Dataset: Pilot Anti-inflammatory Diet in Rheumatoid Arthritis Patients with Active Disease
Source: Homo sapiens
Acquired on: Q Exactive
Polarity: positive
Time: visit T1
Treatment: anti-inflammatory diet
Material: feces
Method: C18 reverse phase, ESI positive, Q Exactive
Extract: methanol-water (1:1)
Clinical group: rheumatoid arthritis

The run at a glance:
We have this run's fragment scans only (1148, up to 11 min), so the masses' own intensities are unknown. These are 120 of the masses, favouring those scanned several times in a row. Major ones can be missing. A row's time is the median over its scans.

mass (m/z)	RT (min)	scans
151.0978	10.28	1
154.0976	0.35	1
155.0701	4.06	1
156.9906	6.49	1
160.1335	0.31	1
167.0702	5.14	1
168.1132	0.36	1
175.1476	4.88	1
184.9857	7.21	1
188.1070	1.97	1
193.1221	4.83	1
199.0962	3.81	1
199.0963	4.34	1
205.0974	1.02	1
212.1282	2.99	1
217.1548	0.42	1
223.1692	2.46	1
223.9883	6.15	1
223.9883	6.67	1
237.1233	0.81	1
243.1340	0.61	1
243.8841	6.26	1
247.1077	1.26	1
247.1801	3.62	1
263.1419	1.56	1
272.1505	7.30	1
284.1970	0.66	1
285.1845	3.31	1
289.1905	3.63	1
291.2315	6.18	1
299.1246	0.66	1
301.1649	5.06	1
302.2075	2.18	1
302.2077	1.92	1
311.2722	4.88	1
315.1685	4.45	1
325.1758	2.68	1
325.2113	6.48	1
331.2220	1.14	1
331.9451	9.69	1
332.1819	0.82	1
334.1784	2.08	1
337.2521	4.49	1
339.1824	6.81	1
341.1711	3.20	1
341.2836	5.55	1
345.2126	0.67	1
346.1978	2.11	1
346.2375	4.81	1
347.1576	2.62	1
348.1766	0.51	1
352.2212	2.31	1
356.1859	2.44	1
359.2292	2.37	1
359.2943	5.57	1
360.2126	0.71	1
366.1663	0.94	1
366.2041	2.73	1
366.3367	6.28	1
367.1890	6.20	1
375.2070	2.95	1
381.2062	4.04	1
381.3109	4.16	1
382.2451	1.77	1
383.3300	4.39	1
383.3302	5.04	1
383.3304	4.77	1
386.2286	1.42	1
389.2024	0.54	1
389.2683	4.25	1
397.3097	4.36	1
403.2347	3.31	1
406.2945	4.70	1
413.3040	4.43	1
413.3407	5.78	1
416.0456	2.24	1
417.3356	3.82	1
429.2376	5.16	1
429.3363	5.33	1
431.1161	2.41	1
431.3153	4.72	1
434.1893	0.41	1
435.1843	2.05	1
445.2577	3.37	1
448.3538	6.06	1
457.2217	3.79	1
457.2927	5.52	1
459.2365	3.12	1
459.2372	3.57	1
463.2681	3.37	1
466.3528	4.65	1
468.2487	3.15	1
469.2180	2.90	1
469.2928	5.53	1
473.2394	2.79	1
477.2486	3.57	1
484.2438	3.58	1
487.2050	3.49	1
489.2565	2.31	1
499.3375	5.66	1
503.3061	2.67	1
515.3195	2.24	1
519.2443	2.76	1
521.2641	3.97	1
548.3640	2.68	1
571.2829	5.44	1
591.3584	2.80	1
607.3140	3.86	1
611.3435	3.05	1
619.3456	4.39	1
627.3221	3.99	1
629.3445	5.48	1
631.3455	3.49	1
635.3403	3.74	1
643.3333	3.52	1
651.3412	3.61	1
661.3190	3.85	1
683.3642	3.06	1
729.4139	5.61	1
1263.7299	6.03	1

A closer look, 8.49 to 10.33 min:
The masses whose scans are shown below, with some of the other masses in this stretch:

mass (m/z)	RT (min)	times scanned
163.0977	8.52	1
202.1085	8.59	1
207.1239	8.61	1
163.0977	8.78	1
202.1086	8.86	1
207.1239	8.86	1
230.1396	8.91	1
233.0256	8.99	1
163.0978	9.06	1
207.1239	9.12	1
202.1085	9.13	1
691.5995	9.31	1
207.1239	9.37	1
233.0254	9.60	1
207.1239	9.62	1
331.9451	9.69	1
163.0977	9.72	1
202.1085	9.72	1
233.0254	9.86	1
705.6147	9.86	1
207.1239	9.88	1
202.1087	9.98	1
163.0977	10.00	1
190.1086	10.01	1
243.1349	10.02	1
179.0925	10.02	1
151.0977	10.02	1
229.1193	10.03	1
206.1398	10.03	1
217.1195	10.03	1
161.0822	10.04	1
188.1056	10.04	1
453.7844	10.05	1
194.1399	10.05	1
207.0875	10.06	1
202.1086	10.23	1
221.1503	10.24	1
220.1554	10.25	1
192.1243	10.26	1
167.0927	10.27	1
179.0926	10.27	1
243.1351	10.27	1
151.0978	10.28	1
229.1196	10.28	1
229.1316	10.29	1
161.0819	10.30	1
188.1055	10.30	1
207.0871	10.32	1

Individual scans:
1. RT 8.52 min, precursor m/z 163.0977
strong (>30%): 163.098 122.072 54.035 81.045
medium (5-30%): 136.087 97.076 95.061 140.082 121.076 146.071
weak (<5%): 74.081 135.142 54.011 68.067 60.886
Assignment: Ion formula C8H11N4+; adduct and structure open. Confidence 1.00.
Peaks: 163.098: C8H11N4+ precursor | 146.071: C8H8N3+ loss of NH3 | 136.087: C7H10N3+ loss of HCN | 122.072: C6H8N3+ loss of C2H3N | 121.076: C7H9N2+ loss of CH2N2 | 97.076: C5H9N2+ loss of C3H2N2 | 95.061: C5H7N2+ loss of C3H4N2 | 81.045: C4H5N2+ loss of C4H6N2 | 54.035: C3H4N+

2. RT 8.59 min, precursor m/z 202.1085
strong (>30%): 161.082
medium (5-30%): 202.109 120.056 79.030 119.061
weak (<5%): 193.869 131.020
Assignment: Ion formula C10H12N5+; adduct and structure open. Confidence 0.99.
Peaks: 202.109: C10H12N5+ precursor | 161.082: C8H9N4+ loss of C2H3N | 120.056: C6H6N3+ loss of C4H6N2 | 119.061: C7H7N2+ loss of C3H5N3 | 79.030: C4H3N2+

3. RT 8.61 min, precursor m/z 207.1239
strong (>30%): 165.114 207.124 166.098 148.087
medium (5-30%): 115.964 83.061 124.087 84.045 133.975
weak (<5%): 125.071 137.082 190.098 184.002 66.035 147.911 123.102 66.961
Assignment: Ion formula C10H15N4O+; adduct and structure open. Confidence 0.95.
Peaks: 207.124: C10H15N4O+ precursor | 166.098: C8H12N3O+ loss of C2H3N | 165.114: C8H13N4+ loss of C2H2O | 148.087: C8H10N3+ loss of C2H5NO | 125.071: C6H9N2O+ loss of C4H6N2 | 124.087: C6H10N3+ loss of C4H5NO | 84.045: C4H6NO+ | 83.061: C4H7N2+

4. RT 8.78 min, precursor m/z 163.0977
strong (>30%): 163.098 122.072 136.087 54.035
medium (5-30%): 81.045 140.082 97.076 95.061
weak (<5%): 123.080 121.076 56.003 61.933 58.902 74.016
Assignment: Ion formula C8H11N4+; adduct and structure open. Confidence 1.00.
Peaks: 163.098: C8H11N4+ precursor | 136.087: C7H10N3+ loss of HCN | 122.072: C6H8N3+ loss of C2H3N | 121.076: C7H9N2+ loss of CH2N2 | 97.076: C5H9N2+ loss of C3H2N2 | 95.061: C5H7N2+ loss of C3H4N2 | 81.045: C4H5N2+ loss of C4H6N2 | 54.035: C3H4N+

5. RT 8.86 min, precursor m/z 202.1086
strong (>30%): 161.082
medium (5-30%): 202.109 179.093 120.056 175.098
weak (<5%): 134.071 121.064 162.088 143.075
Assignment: Ion formula C10H12N5+; adduct and structure open. Confidence 0.99.
Peaks: 202.109: C10H12N5+ precursor | 175.098: C9H11N4+ loss of HCN | 161.082: C8H9N4+ loss of C2H3N | 134.071: C7H8N3+ loss of C3H4N2 | 120.056: C6H6N3+ loss of C4H6N2

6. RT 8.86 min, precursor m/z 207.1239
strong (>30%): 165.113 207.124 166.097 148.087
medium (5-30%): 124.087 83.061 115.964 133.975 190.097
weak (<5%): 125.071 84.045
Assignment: Ion formula C10H15N4O+; adduct and structure open. Confidence 1.00.
Peaks: 207.124: C10H15N4O+ precursor | 190.097: C10H12N3O+ loss of NH3 | 166.097: C8H12N3O+ loss of C2H3N | 165.113: C8H13N4+ loss of C2H2O | 148.087: C8H10N3+ loss of C2H5NO | 125.071: C6H9N2O+ loss of C4H6N2 | 124.087: C6H10N3+ loss of C4H5NO | 84.045: C4H6NO+ | 83.061: C4H7N2+

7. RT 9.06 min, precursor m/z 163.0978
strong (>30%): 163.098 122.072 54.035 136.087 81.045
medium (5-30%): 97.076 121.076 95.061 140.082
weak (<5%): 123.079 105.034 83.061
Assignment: Ion formula C8H11N4+; adduct and structure open. Confidence 1.00.
Peaks: 163.098: C8H11N4+ precursor | 136.087: C7H10N3+ loss of HCN | 122.072: C6H8N3+ loss of C2H3N | 121.076: C7H9N2+ loss of CH2N2 | 97.076: C5H9N2+ loss of C3H2N2 | 95.061: C5H7N2+ loss of C3H4N2 | 81.045: C4H5N2+ loss of C4H6N2 | 54.035: C3H4N+

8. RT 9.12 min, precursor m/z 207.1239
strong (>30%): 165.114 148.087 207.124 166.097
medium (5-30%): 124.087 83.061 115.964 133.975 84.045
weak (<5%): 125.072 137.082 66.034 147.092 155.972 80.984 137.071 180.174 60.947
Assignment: Ion formula C10H15N4O+; adduct and structure open. Confidence 0.95.
Peaks: 207.124: C10H15N4O+ precursor | 166.097: C8H12N3O+ loss of C2H3N | 165.114: C8H13N4+ loss of C2H2O | 148.087: C8H10N3+ loss of C2H5NO | 137.082: C6H9N4+ loss of C4H6O | 125.072: C6H9N2O+ loss of C4H6N2 | 124.087: C6H10N3+ loss of C4H5NO | 84.045: C4H6NO+ | 83.061: C4H7N2+

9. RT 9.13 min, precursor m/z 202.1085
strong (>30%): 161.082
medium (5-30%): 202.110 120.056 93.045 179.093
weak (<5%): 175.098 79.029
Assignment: Ion formula C10H12N5+; adduct and structure open. Confidence 0.99.
Peaks: 202.110: C10H12N5+ precursor | 175.098: C9H11N4+ loss of HCN | 161.082: C8H9N4+ loss of C2H3N | 120.056: C6H6N3+ loss of C4H6N2 | 93.045: C5H5N2+

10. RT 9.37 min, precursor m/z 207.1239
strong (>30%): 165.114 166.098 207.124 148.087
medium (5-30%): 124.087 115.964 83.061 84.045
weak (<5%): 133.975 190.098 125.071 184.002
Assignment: Ion formula C10H15N4O+; adduct and structure open. Confidence 0.95.
Peaks: 207.124: C10H15N4O+ precursor | 166.098: C8H12N3O+ loss of C2H3N | 165.114: C8H13N4+ loss of C2H2O | 148.087: C8H10N3+ loss of C2H5NO | 124.087: C6H10N3+ loss of C4H5NO | 84.045: C4H6NO+ | 83.061: C4H7N2+

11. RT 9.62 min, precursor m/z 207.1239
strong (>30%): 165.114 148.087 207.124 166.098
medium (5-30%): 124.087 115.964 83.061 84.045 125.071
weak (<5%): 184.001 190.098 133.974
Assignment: Ion formula C10H15N4O+; adduct and structure open. Confidence 1.00.
Peaks: 207.124: C10H15N4O+ precursor | 166.098: C8H12N3O+ loss of C2H3N | 165.114: C8H13N4+ loss of C2H2O | 148.087: C8H10N3+ loss of C2H5NO | 125.071: C6H9N2O+ loss of C4H6N2 | 124.087: C6H10N3+ loss of C4H5NO | 84.045: C4H6NO+ | 83.061: C4H7N2+

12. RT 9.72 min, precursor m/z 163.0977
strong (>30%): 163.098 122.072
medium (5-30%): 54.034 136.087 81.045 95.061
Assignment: Ion formula C8H11N4+; adduct and structure open. Confidence 1.00.
Peaks: 163.098: C8H11N4+ precursor | 136.087: C7H10N3+ loss of HCN | 122.072: C6H8N3+ loss of C2H3N | 95.061: C5H7N2+ loss of C3H4N2 | 81.045: C4H5N2+ loss of C4H6N2 | 54.034: C3H4N+

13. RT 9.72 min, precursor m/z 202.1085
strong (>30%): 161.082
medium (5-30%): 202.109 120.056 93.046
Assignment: Ion formula C10H12N5+; adduct and structure open. Confidence 1.00.
Peaks: 202.109: C10H12N5+ precursor | 161.082: C8H9N4+ loss of C2H3N | 120.056: C6H6N3+ loss of C4H6N2 | 93.046: C5H5N2+

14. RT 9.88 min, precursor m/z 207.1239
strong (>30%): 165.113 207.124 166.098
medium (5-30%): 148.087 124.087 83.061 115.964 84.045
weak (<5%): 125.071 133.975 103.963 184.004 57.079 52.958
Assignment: Ion formula C10H15N4O+; adduct and structure open. Confidence 0.95.
Peaks: 207.124: C10H15N4O+ precursor | 166.098: C8H12N3O+ loss of C2H3N | 165.113: C8H13N4+ loss of C2H2O | 148.087: C8H10N3+ loss of C2H5NO | 125.071: C6H9N2O+ loss of C4H6N2 | 124.087: C6H10N3+ loss of C4H5NO | 84.045: C4H6NO+ | 83.061: C4H7N2+

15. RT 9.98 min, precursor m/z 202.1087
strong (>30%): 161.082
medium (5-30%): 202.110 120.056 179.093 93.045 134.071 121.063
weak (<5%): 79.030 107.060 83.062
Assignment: Ion formula C10H12N5+; adduct and structure open. Confidence 0.99.
Peaks: 202.110: C10H12N5+ precursor | 161.082: C8H9N4+ loss of C2H3N | 134.071: C7H8N3+ loss of C3H4N2 | 120.056: C6H6N3+ loss of C4H6N2 | 107.060: C6H7N2+ loss of C4H5N3 | 93.045: C5H5N2+ | 79.030: C4H3N2+

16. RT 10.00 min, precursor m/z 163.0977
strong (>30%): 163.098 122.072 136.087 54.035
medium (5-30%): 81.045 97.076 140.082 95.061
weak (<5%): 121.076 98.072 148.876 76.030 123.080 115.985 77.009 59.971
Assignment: Ion formula C8H11N4+; adduct and structure open. Confidence 1.00.
Peaks: 163.098: C8H11N4+ precursor | 136.087: C7H10N3+ loss of HCN | 122.072: C6H8N3+ loss of C2H3N | 121.076: C7H9N2+ loss of CH2N2 | 98.072: C4H8N3+ loss of C4H3N | 97.076: C5H9N2+ loss of C3H2N2 | 95.061: C5H7N2+ loss of C3H4N2 | 81.045: C4H5N2+ loss of C4H6N2 | 54.035: C3H4N+

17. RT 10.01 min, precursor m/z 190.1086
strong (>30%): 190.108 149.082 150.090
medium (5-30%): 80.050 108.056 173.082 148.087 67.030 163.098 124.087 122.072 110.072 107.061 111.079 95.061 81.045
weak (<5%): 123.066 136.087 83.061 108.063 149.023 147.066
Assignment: Ion formula C9H12N5+; adduct and structure open. Confidence 0.99.
Peaks: 190.108: C9H12N5+ precursor | 173.082: C9H9N4+ loss of NH3 | 163.098: C8H11N4+ loss of HCN | 150.090: C7H10N4+• | 149.082: C7H9N4+ loss of C2H3N | 148.087: C8H10N3+ loss of CH2N2 | 136.087: C7H10N3+ loss of C2H2N2 | 124.087: C6H10N3+ loss of C3H2N2 | 123.066: C5H7N4+ loss of C4H5N | 122.072: C6H8N3+ loss of C3H4N2 | 110.072: C5H8N3+ loss of C4H4N2 | 108.056: C5H6N3+ loss of C4H6N2 | 107.061: C6H7N2+ loss of C3H5N3 | 95.061: C5H7N2+ loss of C4H5N3 | 83.061: C4H7N2+ | 81.045: C4H5N2+ | 80.050: C5H6N+ | 67.030: C3H3N2+

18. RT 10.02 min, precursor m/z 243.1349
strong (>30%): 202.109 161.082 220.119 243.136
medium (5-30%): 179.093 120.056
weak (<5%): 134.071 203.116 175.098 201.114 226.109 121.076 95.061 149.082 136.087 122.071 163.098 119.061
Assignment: Ion formula C12H15N6+; adduct and structure open. Another ion of the same compound would help confirm this. Confidence 0.98.
Peaks: 243.136: C12H15N6+ precursor | 202.109: C10H12N5+ loss of C2H3N | 161.082: C8H9N4+ loss of C4H6N2 | 134.071: C7H8N3+ | 120.056: C6H6N3+

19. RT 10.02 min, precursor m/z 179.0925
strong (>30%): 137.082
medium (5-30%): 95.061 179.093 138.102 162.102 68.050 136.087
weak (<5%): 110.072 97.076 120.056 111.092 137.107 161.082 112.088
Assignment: Ion formula C8H11N4O+; adduct and structure open. Confidence 0.96.
Peaks: 179.093: C8H11N4O+ precursor | 137.082: C6H9N4+ loss of C2H2O | 136.087: C7H10N3+ loss of HNCO | 110.072: C5H8N3+ loss of C3H3NO | 97.076: C5H9N2+ loss of C3H2N2O | 95.061: C5H7N2+ loss of C3H4N2O | 68.050: C4H6N+

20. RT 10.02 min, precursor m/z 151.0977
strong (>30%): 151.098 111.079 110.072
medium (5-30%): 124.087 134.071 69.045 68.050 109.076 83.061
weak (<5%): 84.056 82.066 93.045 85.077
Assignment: Ion formula C7H11N4+; adduct and structure open. Confidence 0.99.
Peaks: 151.098: C7H11N4+ precursor | 134.071: C7H8N3+ loss of NH3 | 124.087: C6H10N3+ loss of HCN | 110.072: C5H8N3+ loss of C2H3N | 109.076: C6H9N2+ loss of CH2N2 | 84.056: C3H6N3+ loss of C4H5N | 83.061: C4H7N2+ loss of C3H4N2 | 69.045: C3H5N2+ loss of C4H6N2 | 68.050: C4H6N+ loss of C3H5N3

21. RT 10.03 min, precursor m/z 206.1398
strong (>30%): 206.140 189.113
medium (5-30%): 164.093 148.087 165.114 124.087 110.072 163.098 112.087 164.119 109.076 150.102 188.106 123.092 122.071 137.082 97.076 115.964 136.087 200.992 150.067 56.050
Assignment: Ion formula C10H16N5+; adduct and structure open. Confidence 0.97.
Peaks: 206.140: C10H16N5+ precursor | 189.113: C10H13N4+ loss of NH3 | 188.106: C10H12N4+• | 165.114: C8H13N4+ loss of C2H3N | 164.119: C9H14N3+ loss of CH2N2 | 164.093: C7H10N5+ loss of C3H6 | 163.098: C8H11N4+ loss of C2H5N | 150.102: C8H12N3+ loss of C2H4N2 | 148.087: C8H10N3+ loss of C2H6N2 | 137.082: C6H9N4+ loss of C4H7N | 136.087: C7H10N3+ loss of C3H6N2 | 124.087: C6H10N3+ loss of C4H6N2 | 123.092: C7H11N2+ loss of C3H5N3 | 122.071: C6H8N3+ loss of C4H8N2 | 112.087: C5H10N3+ loss of C5H6N2 | 110.072: C5H8N3+ loss of C5H8N2 | 109.076: C6H9N2+ loss of C4H7N3 | 97.076: C5H9N2+ | 56.050: C3H6N+

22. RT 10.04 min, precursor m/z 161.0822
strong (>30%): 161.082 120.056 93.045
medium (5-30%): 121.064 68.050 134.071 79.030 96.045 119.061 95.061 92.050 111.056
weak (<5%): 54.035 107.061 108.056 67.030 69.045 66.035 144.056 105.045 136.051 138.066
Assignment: Ion formula C8H9N4+; adduct and structure open. Confidence 1.00.
Peaks: 161.082: C8H9N4+ precursor | 144.056: C8H6N3+ loss of NH3 | 134.071: C7H8N3+ loss of HCN | 121.064: C6H7N3+• | 120.056: C6H6N3+ loss of C2H3N | 119.061: C7H7N2+ loss of CH2N2 | 108.056: C5H6N3+ loss of C3H3N | 107.061: C6H7N2+ loss of C2H2N2 | 105.045: C6H5N2+ loss of C2H4N2 | 95.061: C5H7N2+ loss of C3H2N2 | 93.045: C5H5N2+ loss of C3H4N2 | 92.050: C6H6N+ loss of C2H3N3 | 79.030: C4H3N2+ loss of C4H6N2 | 69.045: C3H5N2+ loss of C5H4N2 | 68.050: C4H6N+ loss of C4H3N3 | 67.030: C3H3N2+ loss of C5H6N2 | 66.035: C4H4N+ loss of C4H5N3 | 54.035: C3H4N+

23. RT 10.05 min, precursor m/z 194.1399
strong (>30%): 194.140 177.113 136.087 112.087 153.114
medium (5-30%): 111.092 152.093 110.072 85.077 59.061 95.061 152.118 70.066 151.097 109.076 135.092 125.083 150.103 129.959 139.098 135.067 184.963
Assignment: Ion formula C9H16N5+; adduct and structure open. Confidence 1.00.
Peaks: 194.140: C9H16N5+ precursor | 153.114: C7H13N4+ loss of C2H3N | 152.118: C8H14N3+ loss of CH2N2 | 152.093: C6H10N5+ loss of C3H6 | 151.097: C7H11N4+ loss of C2H5N | 150.103: C8H12N3+ loss of CH4N2 | 139.098: C6H11N4+ loss of C3H5N | 136.087: C7H10N3+ loss of C2H6N2 | 135.092: C8H11N2+ loss of CH5N3 | 135.067: C6H7N4+ loss of C3H9N | 125.083: C5H9N4+ loss of C4H7N | 112.087: C5H10N3+ loss of C4H6N2 | 111.092: C6H11N2+ loss of C3H5N3 | 110.072: C5H8N3+ loss of C4H8N2 | 109.076: C6H9N2+ loss of C3H7N3 | 95.061: C5H7N2+ loss of C4H9N3 | 85.077: C4H9N2+ | 70.066: C4H8N+ | 59.061: C2H7N2+

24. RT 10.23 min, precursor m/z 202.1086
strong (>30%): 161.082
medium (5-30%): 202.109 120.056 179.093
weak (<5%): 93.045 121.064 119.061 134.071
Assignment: Ion formula C10H12N5+; adduct and structure open. Confidence 0.99.
Peaks: 202.109: C10H12N5+ precursor | 161.082: C8H9N4+ loss of C2H3N | 120.056: C6H6N3+ loss of C4H6N2

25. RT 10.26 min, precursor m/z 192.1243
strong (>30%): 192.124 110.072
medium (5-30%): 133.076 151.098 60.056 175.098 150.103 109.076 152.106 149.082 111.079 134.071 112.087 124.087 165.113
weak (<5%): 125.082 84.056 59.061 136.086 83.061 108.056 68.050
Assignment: Ion formula C9H14N5+; adduct and structure open. Confidence 1.00.
Peaks: 192.124: C9H14N5+ precursor | 175.098: C9H11N4+ loss of NH3 | 165.113: C8H13N4+ loss of HCN | 152.106: C7H12N4+• | 151.098: C7H11N4+ loss of C2H3N | 150.103: C8H12N3+ loss of CH2N2 | 149.082: C7H9N4+ loss of C2H5N | 136.086: C7H10N3+ loss of C2H4N2 | 134.071: C7H8N3+ loss of C2H6N2 | 133.076: C8H9N2+ loss of CH5N3 | 125.082: C5H9N4+ loss of C4H5N | 124.087: C6H10N3+ loss of C3H4N2 | 112.087: C5H10N3+ loss of C4H4N2 | 110.072: C5H8N3+ loss of C4H6N2 | 109.076: C6H9N2+ loss of C3H5N3 | 108.056: C5H6N3+ loss of C4H8N2 | 84.056: C3H6N3+ | 83.061: C4H7N2+ | 68.050: C4H6N+ | 59.061: C2H7N2+

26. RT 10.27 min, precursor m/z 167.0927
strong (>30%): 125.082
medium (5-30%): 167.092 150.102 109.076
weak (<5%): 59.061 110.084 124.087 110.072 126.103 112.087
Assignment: C7H11N4O+; most likely C7H10N4O as [M+H]+. No structure assigned. Confidence 0.94. Class: Organonitrogen compounds.
Candidates for C7H10N4O [M+H]+, with the chance of each: CC(=O)Nc1nc(C)nc(C)n1 (in silico) (0.06) | CC(=O)Nc1nnc(C)c(C)n1 (in silico) (0.05) | N-[6-(methylamino)pyrimidin-4-yl]acetamide, CNc1cc(NC(C)=O)ncn1 (0.04) | other (0.85)
Peaks: 167.092: C7H11N4O+ precursor | 125.082: C5H9N4+ loss of C2H2O | 109.076: C6H9N2+ loss of CH2N2O

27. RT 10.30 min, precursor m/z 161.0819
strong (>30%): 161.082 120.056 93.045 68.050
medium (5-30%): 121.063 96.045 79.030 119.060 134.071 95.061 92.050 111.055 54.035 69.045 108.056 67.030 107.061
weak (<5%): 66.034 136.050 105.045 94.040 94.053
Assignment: Ion formula C8H9N4+; adduct and structure open. Confidence 1.00.
Peaks: 161.082: C8H9N4+ precursor | 134.071: C7H8N3+ loss of HCN | 121.063: C6H7N3+• | 120.056: C6H6N3+ loss of C2H3N | 119.060: C7H7N2+ loss of CH2N2 | 108.056: C5H6N3+ loss of C3H3N | 107.061: C6H7N2+ loss of C2H2N2 | 105.045: C6H5N2+ loss of C2H4N2 | 95.061: C5H7N2+ loss of C3H2N2 | 94.040: C4H4N3+ loss of C4H5N | 93.045: C5H5N2+ loss of C3H4N2 | 92.050: C6H6N+ loss of C2H3N3 | 79.030: C4H3N2+ loss of C4H6N2 | 69.045: C3H5N2+ loss of C5H4N2 | 68.050: C4H6N+ loss of C4H3N3 | 67.030: C3H3N2+ loss of C5H6N2 | 66.034: C4H4N+ loss of C4H5N3 | 54.035: C3H4N+

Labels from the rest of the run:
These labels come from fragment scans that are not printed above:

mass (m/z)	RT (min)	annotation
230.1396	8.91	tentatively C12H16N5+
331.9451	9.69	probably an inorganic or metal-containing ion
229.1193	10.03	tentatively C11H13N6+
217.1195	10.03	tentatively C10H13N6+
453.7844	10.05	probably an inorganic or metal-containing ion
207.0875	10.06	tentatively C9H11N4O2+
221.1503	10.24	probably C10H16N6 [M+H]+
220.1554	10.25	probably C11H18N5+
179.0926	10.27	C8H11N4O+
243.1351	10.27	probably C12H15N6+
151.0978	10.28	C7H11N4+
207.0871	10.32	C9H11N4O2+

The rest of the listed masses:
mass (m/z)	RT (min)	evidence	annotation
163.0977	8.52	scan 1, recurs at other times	C8H11N4+ (perhaps background, or a peak's tail)
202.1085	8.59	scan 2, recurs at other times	C10H12N5+ (perhaps background, or a peak's tail)
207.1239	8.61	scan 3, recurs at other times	C10H15N4O+ (perhaps background, or a peak's tail)
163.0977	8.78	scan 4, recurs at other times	C8H11N4+ (perhaps background, or a peak's tail)
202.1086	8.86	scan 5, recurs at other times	C10H12N5+ (perhaps background, or a peak's tail)
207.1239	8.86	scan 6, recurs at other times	C10H15N4O+ (perhaps background, or a peak's tail)
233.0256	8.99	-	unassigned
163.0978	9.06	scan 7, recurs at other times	C8H11N4+ (perhaps background, or a peak's tail)
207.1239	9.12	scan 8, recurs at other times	C10H15N4O+ (perhaps background, or a peak's tail)
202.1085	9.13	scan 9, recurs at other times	C10H12N5+ (perhaps background, or a peak's tail)
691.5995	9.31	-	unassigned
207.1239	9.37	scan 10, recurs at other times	C10H15N4O+ (perhaps background, or a peak's tail)
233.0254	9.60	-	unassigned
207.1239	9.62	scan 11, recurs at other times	C10H15N4O+ (perhaps background, or a peak's tail)
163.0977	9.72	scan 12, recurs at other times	C8H11N4+ (perhaps background, or a peak's tail)
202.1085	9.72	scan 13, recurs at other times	C10H12N5+ (perhaps background, or a peak's tail)
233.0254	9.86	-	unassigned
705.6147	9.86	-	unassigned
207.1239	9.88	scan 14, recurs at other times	C10H15N4O+ (perhaps background, or a peak's tail)
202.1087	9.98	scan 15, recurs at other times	C10H12N5+ (perhaps background, or a peak's tail)
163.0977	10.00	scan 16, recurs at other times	C8H11N4+ (perhaps background, or a peak's tail)
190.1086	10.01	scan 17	C9H12N5+
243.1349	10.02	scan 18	probably C12H15N6+
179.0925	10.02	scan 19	C8H11N4O+
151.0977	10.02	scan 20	C7H11N4+
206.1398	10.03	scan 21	C10H16N5+
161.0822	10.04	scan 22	C8H9N4+
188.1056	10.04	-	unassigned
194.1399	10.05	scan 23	C9H16N5+
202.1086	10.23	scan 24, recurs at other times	C10H12N5+ (perhaps background, or a peak's tail)
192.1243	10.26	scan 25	C9H14N5+
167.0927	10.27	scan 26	probably C7H10N4O [M+H]+
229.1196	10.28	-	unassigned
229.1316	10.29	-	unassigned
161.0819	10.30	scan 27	C8H9N4+
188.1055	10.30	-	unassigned